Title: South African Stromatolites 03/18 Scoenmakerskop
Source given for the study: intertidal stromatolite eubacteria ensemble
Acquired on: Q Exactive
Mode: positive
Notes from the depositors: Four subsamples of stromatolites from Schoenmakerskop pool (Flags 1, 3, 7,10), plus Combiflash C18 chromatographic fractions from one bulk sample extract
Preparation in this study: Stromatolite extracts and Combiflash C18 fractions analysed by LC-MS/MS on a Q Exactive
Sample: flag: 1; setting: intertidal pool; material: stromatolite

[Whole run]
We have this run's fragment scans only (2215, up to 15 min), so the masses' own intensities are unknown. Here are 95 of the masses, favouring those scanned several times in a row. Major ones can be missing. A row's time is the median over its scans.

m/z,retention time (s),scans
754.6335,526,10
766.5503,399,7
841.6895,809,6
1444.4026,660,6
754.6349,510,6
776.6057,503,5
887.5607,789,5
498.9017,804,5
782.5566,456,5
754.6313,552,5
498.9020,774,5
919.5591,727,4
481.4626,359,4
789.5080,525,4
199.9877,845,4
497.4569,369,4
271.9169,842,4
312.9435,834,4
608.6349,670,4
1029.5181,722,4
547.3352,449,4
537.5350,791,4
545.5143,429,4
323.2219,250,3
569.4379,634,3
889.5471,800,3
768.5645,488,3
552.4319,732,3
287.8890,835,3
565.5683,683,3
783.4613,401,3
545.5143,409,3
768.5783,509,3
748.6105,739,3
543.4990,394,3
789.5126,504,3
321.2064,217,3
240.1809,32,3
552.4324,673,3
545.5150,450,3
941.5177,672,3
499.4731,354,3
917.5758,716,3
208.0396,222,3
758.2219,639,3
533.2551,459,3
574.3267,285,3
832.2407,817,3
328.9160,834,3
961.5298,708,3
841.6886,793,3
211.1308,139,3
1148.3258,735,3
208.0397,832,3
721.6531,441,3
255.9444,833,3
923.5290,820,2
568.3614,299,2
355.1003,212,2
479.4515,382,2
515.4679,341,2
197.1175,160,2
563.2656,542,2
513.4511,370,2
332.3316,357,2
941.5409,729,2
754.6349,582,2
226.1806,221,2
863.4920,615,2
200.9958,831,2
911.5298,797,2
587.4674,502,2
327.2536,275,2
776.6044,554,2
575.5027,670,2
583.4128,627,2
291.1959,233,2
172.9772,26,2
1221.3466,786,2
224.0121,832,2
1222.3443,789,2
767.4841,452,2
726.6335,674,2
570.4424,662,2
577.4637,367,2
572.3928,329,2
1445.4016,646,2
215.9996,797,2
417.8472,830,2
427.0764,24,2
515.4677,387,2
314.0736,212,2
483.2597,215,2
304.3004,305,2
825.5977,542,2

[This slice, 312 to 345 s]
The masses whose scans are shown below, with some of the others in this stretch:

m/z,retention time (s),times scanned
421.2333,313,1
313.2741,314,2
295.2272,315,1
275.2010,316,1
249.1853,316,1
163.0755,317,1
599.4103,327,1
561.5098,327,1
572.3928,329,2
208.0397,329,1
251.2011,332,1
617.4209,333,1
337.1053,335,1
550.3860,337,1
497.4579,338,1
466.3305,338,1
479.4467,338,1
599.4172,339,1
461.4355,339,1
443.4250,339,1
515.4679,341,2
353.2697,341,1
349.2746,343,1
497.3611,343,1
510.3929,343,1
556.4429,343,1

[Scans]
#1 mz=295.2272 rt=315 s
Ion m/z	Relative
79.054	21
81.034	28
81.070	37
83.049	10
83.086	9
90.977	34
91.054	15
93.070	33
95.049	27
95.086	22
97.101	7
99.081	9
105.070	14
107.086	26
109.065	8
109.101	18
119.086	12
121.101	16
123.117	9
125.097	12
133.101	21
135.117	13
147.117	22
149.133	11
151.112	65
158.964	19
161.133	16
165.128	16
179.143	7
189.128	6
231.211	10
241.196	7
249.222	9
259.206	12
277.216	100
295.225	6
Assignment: Composition C18H31O3+; not identified further.
Annotated peaks:
  79.054: C6H7+
  81.034: C5H5O+
  81.070: C6H9+
  83.049: C5H7O+
  83.086: C6H11+
  91.054: C7H7+
  93.070: C7H9+
  95.049: C6H7O+
  95.086: C7H11+
  97.101: C7H13+
  99.081: C6H11O+
  105.070: C8H9+
  107.086: C8H11+
  109.065: C7H9O+
  109.101: C8H13+
  119.086: C9H11+
  121.101: C9H13+
  123.117: C9H15+
  125.097: C8H13O+
  133.101: C10H13+
  135.117: C10H15+
  147.117: C11H15+
  149.133: C11H17+
  151.112: C10H15O+
  161.133: C12H17+
  165.128: C11H17O+
  179.143: C12H19O+
  231.211: C17H27+ (loss of CH2O2 + H2O)
  241.196: C18H25+ (loss of 3 H2O)
  249.222: C17H29O+ (loss of CH2O2)
  259.206: C18H27O+ (loss of 2 H2O)
  277.216: C18H29O2+ (loss of H2O)
  295.225: precursor

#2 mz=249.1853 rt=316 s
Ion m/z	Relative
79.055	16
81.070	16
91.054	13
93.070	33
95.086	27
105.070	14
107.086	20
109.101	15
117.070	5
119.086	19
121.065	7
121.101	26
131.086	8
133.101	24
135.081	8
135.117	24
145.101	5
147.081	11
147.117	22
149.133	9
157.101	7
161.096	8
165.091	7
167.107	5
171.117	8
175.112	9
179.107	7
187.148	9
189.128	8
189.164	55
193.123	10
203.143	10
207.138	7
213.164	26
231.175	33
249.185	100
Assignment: Composition C16H25O2+; not identified further.
Annotated peaks:
  79.055: C6H7+
  81.070: C6H9+
  91.054: C7H7+
  93.070: C7H9+
  95.086: C7H11+
  105.070: C8H9+
  107.086: C8H11+
  109.101: C8H13+
  117.070: C9H9+
  119.086: C9H11+
  121.065: C8H9O+
  121.101: C9H13+
  131.086: C10H11+
  133.101: C10H13+
  135.081: C9H11O+
  135.117: C10H15+
  145.101: C11H13+
  147.081: C10H11O+
  147.117: C11H15+
  149.133: C11H17+
  161.096: C11H13O+ (loss of C5H12O)
  165.091: C10H13O2+ (loss of C6H12)
  167.107: C10H15O2+ (loss of C6H10)
  171.117: C13H15+
  175.112: C12H15O+ (loss of C4H10O)
  179.107: C11H15O2+ (loss of C5H10)
  187.148: C14H19+ (loss of C2H6O2)
  189.128: C13H17O+ (loss of C3H8O)
  189.164: C14H21+ (loss of C2H4O2)
  193.123: C12H17O2+ (loss of C4H8)
  203.143: C14H19O+ (loss of C2H6O)
  207.138: C13H19O2+ (loss of C3H6)
  213.164: C16H21+ (loss of 2 H2O)
  231.175: C16H23O+ (loss of H2O)
  249.185: precursor

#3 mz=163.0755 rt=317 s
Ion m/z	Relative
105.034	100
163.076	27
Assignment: C10H11O2+; most likely C10H10O2 as [M+H]+. No structure assigned.
Annotated peaks:
  105.034: C7H5O+ (loss of C3H6O)
  163.076: precursor

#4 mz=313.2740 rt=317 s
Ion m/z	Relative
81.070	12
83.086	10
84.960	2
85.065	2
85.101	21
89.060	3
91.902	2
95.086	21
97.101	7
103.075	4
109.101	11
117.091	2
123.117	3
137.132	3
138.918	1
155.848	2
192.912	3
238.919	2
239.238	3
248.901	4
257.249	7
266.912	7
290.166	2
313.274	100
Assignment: Probably MG 16:0, C19H38O4, as [M+H-H2O]+.
Annotated peaks:
  81.070: C6H9+
  83.086: C6H11+
  85.065: C5H9O+
  85.101: C6H13+
  95.086: C7H11+
  97.101: C7H13+
  103.075: C5H11O2+
  109.101: C8H13+
  117.091: C6H13O2+
  123.117: C9H15+
  137.132: C10H17+
  239.238: C16H31O+ (loss of C3H6O2)
  257.249: C16H33O2+ (loss of C3H4O)
  313.274: precursor

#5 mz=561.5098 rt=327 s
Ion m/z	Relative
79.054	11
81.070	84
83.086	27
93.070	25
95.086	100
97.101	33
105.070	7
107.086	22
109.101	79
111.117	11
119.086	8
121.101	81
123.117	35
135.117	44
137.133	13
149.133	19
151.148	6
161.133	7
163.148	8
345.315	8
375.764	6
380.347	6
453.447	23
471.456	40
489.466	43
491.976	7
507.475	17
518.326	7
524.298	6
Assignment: Formula candidates: C33H69O6+ 0.74. Top candidate: [M+H]+ of C33H68O6. If C33H69O6+: peaks explained: 489.466 C33H61O2+, 471.456 C33H59O+, 163.148 C12H19+, 161.133 C12H17+, 151.148 C11H19+, 149.133 C11H17+, 137.133 C10H17+, 135.117 C10H15+, 123.117 C9H15+, 121.101 C9H13+, 119.086 C9H11+, 111.117 C8H15+, 109.101 C8H13+, 107.086 C8H11+, 105.070 C8H9+, 97.101 C7H13+, 95.086 C7H11+, 93.070 C7H9+, 83.086 C6H11+, 81.070 C6H9+, 79.054 C6H7+. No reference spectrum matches.

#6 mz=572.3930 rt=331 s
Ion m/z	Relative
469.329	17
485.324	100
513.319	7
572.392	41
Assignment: Formula candidates: C27H59NO9P+ 0.65; C32H55NNaO6+ 0.13. Top candidate: [M+H]+ of C27H58NO9P. If C27H59NO9P+: assigned ions: 513.319 C24H50O9P+, 485.324 C23H50O8P+, 469.329 C23H50O7P+. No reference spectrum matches.

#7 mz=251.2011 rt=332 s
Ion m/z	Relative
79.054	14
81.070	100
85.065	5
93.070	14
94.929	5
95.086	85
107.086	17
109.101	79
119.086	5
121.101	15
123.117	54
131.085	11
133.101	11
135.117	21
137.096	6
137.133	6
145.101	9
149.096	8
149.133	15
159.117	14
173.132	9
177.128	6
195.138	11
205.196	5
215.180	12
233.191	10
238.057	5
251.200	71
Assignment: Composition C16H27O2+; not identified further.
Annotated peaks:
  79.054: C6H7+
  81.070: C6H9+
  85.065: C5H9O+
  93.070: C7H9+
  95.086: C7H11+
  107.086: C8H11+
  109.101: C8H13+
  119.086: C9H11+
  121.101: C9H13+
  123.117: C9H15+
  131.085: C10H11+
  133.101: C10H13+
  135.117: C10H15+
  137.096: C9H13O+
  137.133: C10H17+
  149.096: C10H13O+
  149.133: C11H17+
  173.132: C13H17+
  177.128: C12H17O+ (loss of C4H10O)
  195.138: C12H19O2+ (loss of C4H8)
  205.196: C15H25+ (loss of CH2O2)
  215.180: C16H23+ (loss of 2 H2O)
  233.191: C16H25O+ (loss of H2O)
  251.200: precursor

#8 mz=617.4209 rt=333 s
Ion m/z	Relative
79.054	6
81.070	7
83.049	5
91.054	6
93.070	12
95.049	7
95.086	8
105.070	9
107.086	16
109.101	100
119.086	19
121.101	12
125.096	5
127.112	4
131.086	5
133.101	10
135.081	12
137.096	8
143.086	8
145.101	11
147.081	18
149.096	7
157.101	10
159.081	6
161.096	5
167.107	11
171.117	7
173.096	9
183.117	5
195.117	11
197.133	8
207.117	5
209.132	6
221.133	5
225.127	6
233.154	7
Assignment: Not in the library, but it fragments like Fucoxanthin (CC(=O)OC1CC(C)(C)C(=C=CC(C)=CC=CC(C)=CC=CC=C(C)C=CC=C(C)C(=O)CC23OC2(C)CC(O)CC3(C)C)C(C)(O)C1) offset by -42.0106 = -C2H2O. So [M+H]+ of C40H56O5. The formula is firmer than the structure.
Annotated peaks:
  79.054: C6H7+
  81.070: C6H9+
  91.054: C7H7+
  93.070: C7H9+
  95.049: C6H7O+
  95.086: C7H11+
  105.070: C8H9+
  107.086: C8H11+
  109.101: C8H13+
  119.086: C9H11+
  121.101: C9H13+
  131.086: C10H11+
  133.101: C10H13+
  135.081: C9H11O+
  137.096: C9H13O+
  143.086: C11H11+
  145.101: C11H13+
  147.081: C10H11O+
  149.096: C10H13O+
  157.101: C12H13+
  159.081: C11H11O+
  161.096: C11H13O+
  171.117: C13H15+
  173.096: C12H13O+
  183.117: C14H15+
  195.117: C15H15+
  197.133: C15H17+
  207.117: C16H15+
  209.132: C16H17+
  221.133: C17H17+

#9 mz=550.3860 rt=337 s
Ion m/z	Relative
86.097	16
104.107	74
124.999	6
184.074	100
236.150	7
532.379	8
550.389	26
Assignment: LPC 20:1, C28H56NO7P, [M+H]+; lysophosphatidylcholine by its class-specific fragments.
Annotated peaks:
  86.097: C5H12N+
  104.107: C5H14NO+
  124.999: C2H6O4P+
  184.074: C5H15NO4P+
  532.379: C28H55NO6P+ (loss of H2O)
  550.389: precursor

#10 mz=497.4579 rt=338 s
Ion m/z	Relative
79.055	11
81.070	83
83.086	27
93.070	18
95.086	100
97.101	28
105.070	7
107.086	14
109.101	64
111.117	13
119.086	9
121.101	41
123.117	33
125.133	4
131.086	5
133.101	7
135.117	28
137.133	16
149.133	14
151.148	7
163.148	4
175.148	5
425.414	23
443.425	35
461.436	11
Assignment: Composition C31H61O4+; not identified further.
Annotated peaks:
  79.055: C6H7+
  81.070: C6H9+
  83.086: C6H11+
  93.070: C7H9+
  95.086: C7H11+
  97.101: C7H13+
  105.070: C8H9+
  107.086: C8H11+
  109.101: C8H13+
  111.117: C8H15+
  119.086: C9H11+
  121.101: C9H13+
  123.117: C9H15+
  125.133: C9H17+
  131.086: C10H11+
  133.101: C10H13+
  135.117: C10H15+
  137.133: C10H17+
  149.133: C11H17+
  151.148: C11H19+
  163.148: C12H19+
  175.148: C13H19+
  425.414: C31H53+
  443.425: C31H55O+ (loss of 3 H2O)
  461.436: C31H57O2+ (loss of 2 H2O)

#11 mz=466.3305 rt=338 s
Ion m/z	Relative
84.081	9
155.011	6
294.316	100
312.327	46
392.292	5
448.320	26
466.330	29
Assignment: C23H49NO6P+; most likely C23H48NO6P as [M+H]+. No structure assigned.
Annotated peaks:
  84.081: C5H10N+
  155.011: C3H8O5P+
  294.316: C20H40N+
  312.327: C20H42NO+
  392.292: C20H43NO4P+ (loss of C3H6O2)
  448.320: C23H47NO5P+ (loss of H2O)
  466.330: precursor

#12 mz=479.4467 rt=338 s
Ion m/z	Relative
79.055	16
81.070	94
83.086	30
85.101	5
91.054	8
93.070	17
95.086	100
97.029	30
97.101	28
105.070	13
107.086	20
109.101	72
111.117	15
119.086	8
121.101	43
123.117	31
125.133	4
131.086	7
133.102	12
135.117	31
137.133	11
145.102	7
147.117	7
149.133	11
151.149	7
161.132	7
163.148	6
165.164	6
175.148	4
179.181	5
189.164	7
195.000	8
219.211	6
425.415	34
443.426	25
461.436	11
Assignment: Composition C31H59O3+; not identified further.
Annotated peaks:
  79.055: C6H7+
  81.070: C6H9+
  83.086: C6H11+
  85.101: C6H13+
  91.054: C7H7+
  93.070: C7H9+
  95.086: C7H11+
  97.029: C5H5O2+
  97.101: C7H13+
  105.070: C8H9+
  107.086: C8H11+
  109.101: C8H13+
  111.117: C8H15+
  119.086: C9H11+
  121.101: C9H13+
  123.117: C9H15+
  125.133: C9H17+
  131.086: C10H11+
  133.102: C10H13+
  135.117: C10H15+
  137.133: C10H17+
  145.102: C11H13+
  147.117: C11H15+
  149.133: C11H17+
  151.149: C11H19+
  161.132: C12H17+
  163.148: C12H19+
  165.164: C12H21+
  175.148: C13H19+
  189.164: C14H21+
  219.211: C16H27+
  425.415: C31H53+ (loss of 3 H2O)
  443.426: C31H55O+ (loss of 2 H2O)
  461.436: C31H57O2+ (loss of H2O)

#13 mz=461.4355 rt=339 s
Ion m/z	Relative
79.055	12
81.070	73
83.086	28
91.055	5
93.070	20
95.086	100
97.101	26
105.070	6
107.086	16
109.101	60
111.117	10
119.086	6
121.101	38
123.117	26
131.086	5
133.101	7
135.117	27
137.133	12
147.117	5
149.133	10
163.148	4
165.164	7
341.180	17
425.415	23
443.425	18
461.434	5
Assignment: Composition C31H57O2+; not identified further.
Annotated peaks:
  79.055: C6H7+
  81.070: C6H9+
  83.086: C6H11+
  91.055: C7H7+
  93.070: C7H9+
  95.086: C7H11+
  97.101: C7H13+
  105.070: C8H9+
  107.086: C8H11+
  109.101: C8H13+
  111.117: C8H15+
  119.086: C9H11+
  121.101: C9H13+
  123.117: C9H15+
  131.086: C10H11+
  133.101: C10H13+
  135.117: C10H15+
  137.133: C10H17+
  147.117: C11H15+
  149.133: C11H17+
  163.148: C12H19+
  165.164: C12H21+
  425.415: C31H53+ (loss of 2 H2O)
  443.425: C31H55O+ (loss of H2O)
  461.434: precursor

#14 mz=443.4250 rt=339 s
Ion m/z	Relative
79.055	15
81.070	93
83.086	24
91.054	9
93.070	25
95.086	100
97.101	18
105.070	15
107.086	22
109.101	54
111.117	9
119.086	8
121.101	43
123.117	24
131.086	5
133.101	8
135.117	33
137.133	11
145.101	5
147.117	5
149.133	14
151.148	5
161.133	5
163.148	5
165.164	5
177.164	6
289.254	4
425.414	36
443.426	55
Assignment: The ion is best explained as C31H55O+.
Annotated peaks:
  79.055: C6H7+
  81.070: C6H9+
  83.086: C6H11+
  91.054: C7H7+
  93.070: C7H9+
  95.086: C7H11+
  97.101: C7H13+
  105.070: C8H9+
  107.086: C8H11+
  109.101: C8H13+
  111.117: C8H15+
  119.086: C9H11+
  121.101: C9H13+
  123.117: C9H15+
  131.086: C10H11+
  133.101: C10H13+
  135.117: C10H15+
  137.133: C10H17+
  145.101: C11H13+
  147.117: C11H15+
  149.133: C11H17+
  151.148: C11H19+
  161.133: C12H17+
  163.148: C12H19+
  165.164: C12H21+
  177.164: C13H21+
  289.254: C20H33O+
  425.414: C31H53+ (loss of H2O)
  443.426: precursor

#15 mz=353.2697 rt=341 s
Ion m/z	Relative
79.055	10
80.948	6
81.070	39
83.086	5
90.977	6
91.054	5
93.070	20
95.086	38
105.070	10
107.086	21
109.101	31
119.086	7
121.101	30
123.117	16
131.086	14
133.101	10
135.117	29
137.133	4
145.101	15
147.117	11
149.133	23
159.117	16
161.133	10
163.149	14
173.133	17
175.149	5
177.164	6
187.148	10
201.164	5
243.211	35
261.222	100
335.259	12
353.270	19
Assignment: Lipid MG 18:3 (C21H36O4, [M+H]+); chains and positions are not fixed.
Annotated peaks:
  79.055: C6H7+
  81.070: C6H9+
  83.086: C6H11+
  91.054: C7H7+
  93.070: C7H9+
  95.086: C7H11+
  105.070: C8H9+
  107.086: C8H11+
  109.101: C8H13+
  119.086: C9H11+
  121.101: C9H13+
  123.117: C9H15+
  131.086: C10H11+
  133.101: C10H13+
  135.117: C10H15+
  137.133: C10H17+
  145.101: C11H13+
  147.117: C11H15+
  149.133: C11H17+
  159.117: C12H15+
  161.133: C12H17+
  163.149: C12H19+
  173.133: C13H17+
  175.149: C13H19+
  177.164: C13H21+
  187.148: C14H19+
  243.211: C18H27+
  261.222: C18H29O+ (loss of C3H8O3)
  335.259: C21H35O3+ (loss of H2O)
  353.270: precursor

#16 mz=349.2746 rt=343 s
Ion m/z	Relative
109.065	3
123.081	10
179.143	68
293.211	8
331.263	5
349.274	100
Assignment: Composition C22H37O3+; not identified further.
Annotated peaks:
  109.065: C7H9O+
  123.081: C8H11O+
  179.143: C12H19O+
  293.211: C18H29O3+ (loss of C4H8)
  331.263: C22H35O2+ (loss of H2O)
  349.274: precursor

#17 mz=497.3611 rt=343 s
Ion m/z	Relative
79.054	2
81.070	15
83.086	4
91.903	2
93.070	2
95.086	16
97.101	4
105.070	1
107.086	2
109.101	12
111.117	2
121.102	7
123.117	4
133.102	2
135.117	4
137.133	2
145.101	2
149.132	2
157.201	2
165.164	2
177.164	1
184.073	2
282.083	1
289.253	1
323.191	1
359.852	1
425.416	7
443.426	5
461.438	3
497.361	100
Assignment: Ion formula probably C30H50NaO4+.
Annotated peaks:
  79.054: C6H7+
  81.070: C6H9+
  83.086: C6H11+
  93.070: C7H9+
  95.086: C7H11+
  97.101: C7H13+
  105.070: C8H9+
  107.086: C8H11+
  109.101: C8H13+
  111.117: C8H15+
  121.102: C9H13+
  123.117: C9H15+
  133.102: C10H13+
  135.117: C10H15+
  137.133: C10H17+
  145.101: C11H13+
  149.132: C11H17+
  165.164: C12H21+
  177.164: C13H21+
  289.253: C20H33O+
  497.361: precursor

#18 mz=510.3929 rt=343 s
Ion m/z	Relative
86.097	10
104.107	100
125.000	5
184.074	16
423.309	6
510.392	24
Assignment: Probably LPC O-18:0, C26H56NO6P, as [M+H]+.
Annotated peaks:
  86.097: C5H12N+
  104.107: C5H14NO+
  125.000: C2H6O4P+
  184.074: C5H15NO4P+
  510.392: precursor

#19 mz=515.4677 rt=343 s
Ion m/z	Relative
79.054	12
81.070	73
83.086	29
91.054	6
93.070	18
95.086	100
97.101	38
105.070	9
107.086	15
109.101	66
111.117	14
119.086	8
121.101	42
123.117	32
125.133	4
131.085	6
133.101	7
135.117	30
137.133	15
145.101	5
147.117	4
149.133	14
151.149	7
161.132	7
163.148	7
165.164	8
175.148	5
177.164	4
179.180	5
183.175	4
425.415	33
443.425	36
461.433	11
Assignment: C31H63O5+; most likely C31H62O5 as [M+H]+. No structure assigned.
Annotated peaks:
  79.054: C6H7+
  81.070: C6H9+
  83.086: C6H11+
  91.054: C7H7+
  93.070: C7H9+
  95.086: C7H11+
  97.101: C7H13+
  105.070: C8H9+
  107.086: C8H11+
  109.101: C8H13+
  111.117: C8H15+
  119.086: C9H11+
  121.101: C9H13+
  123.117: C9H15+
  125.133: C9H17+
  131.085: C10H11+
  133.101: C10H13+
  135.117: C10H15+
  137.133: C10H17+
  145.101: C11H13+
  147.117: C11H15+
  149.133: C11H17+
  151.149: C11H19+
  161.132: C12H17+
  163.148: C12H19+
  165.164: C12H21+
  175.148: C13H19+
  177.164: C13H21+
  179.180: C13H23+
  183.175: C12H23O+
  425.415: C31H53+
  443.425: C31H55O+
Structure candidates for C31H62O5 [M+H]+, most likely first:
  2-[2,2,3,3-tetrakis(2-hydroxyethyl)cyclohenicosyl]ethanol, OCCC1CCCCCCCCCCCCCCCCCCC(CCO)(CCO)C1(CCO)CCO (0.12)
  [2,2,3,3-tetrakis(hydroxymethyl)cyclohexacosyl]methanol, OCC1CCCCCCCCCCCCCCCCCCCCCCCC(CO)(CO)C1(CO)CO (0.06)
  not listed (0.82)

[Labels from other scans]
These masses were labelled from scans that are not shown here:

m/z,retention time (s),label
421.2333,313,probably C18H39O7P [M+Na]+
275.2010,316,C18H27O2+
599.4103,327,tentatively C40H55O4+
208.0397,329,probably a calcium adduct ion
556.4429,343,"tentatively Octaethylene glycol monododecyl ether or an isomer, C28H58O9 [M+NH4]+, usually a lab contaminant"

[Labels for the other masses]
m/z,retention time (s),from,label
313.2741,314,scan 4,"likely MG 16:0, C19H38O4 [M+H-H2O]+"
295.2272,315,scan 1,C18H31O3+
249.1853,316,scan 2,C16H25O2+
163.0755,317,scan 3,probably C10H10O2 [M+H]+
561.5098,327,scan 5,unassigned
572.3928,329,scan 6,unassigned
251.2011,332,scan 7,C16H27O2+
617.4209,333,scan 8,probably C40H56O5 [M+H]+
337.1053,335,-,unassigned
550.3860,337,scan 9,"LPC 20:1, C28H56NO7P [M+H]+"
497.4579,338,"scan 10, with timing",probably [M+H-H2O]+ of the molecule that gives 515.4679 (C31H62O5)
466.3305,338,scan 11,probably C23H48NO6P [M+H]+
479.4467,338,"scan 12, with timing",probably [M+H-2H2O]+ of the molecule that gives 515.4679 (C31H62O5)
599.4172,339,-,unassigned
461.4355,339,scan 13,C31H57O2+
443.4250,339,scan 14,C31H55O+
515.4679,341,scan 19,probably C31H62O5 [M+H]+
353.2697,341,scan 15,"MG 18:3, C21H36O4 [M+H]+"
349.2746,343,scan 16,C22H37O3+
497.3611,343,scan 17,tentatively C30H50NaO4+
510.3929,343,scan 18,"likely LPC O-18:0, C26H56NO6P [M+H]+"

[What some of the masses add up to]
- At 341 s, 3 masses probably come from one molecule, C31H62O5: 515.4679 [M+H]+, 497.4579 [M+H-H2O]+ and 479.4467 [M+H-2H2O]+.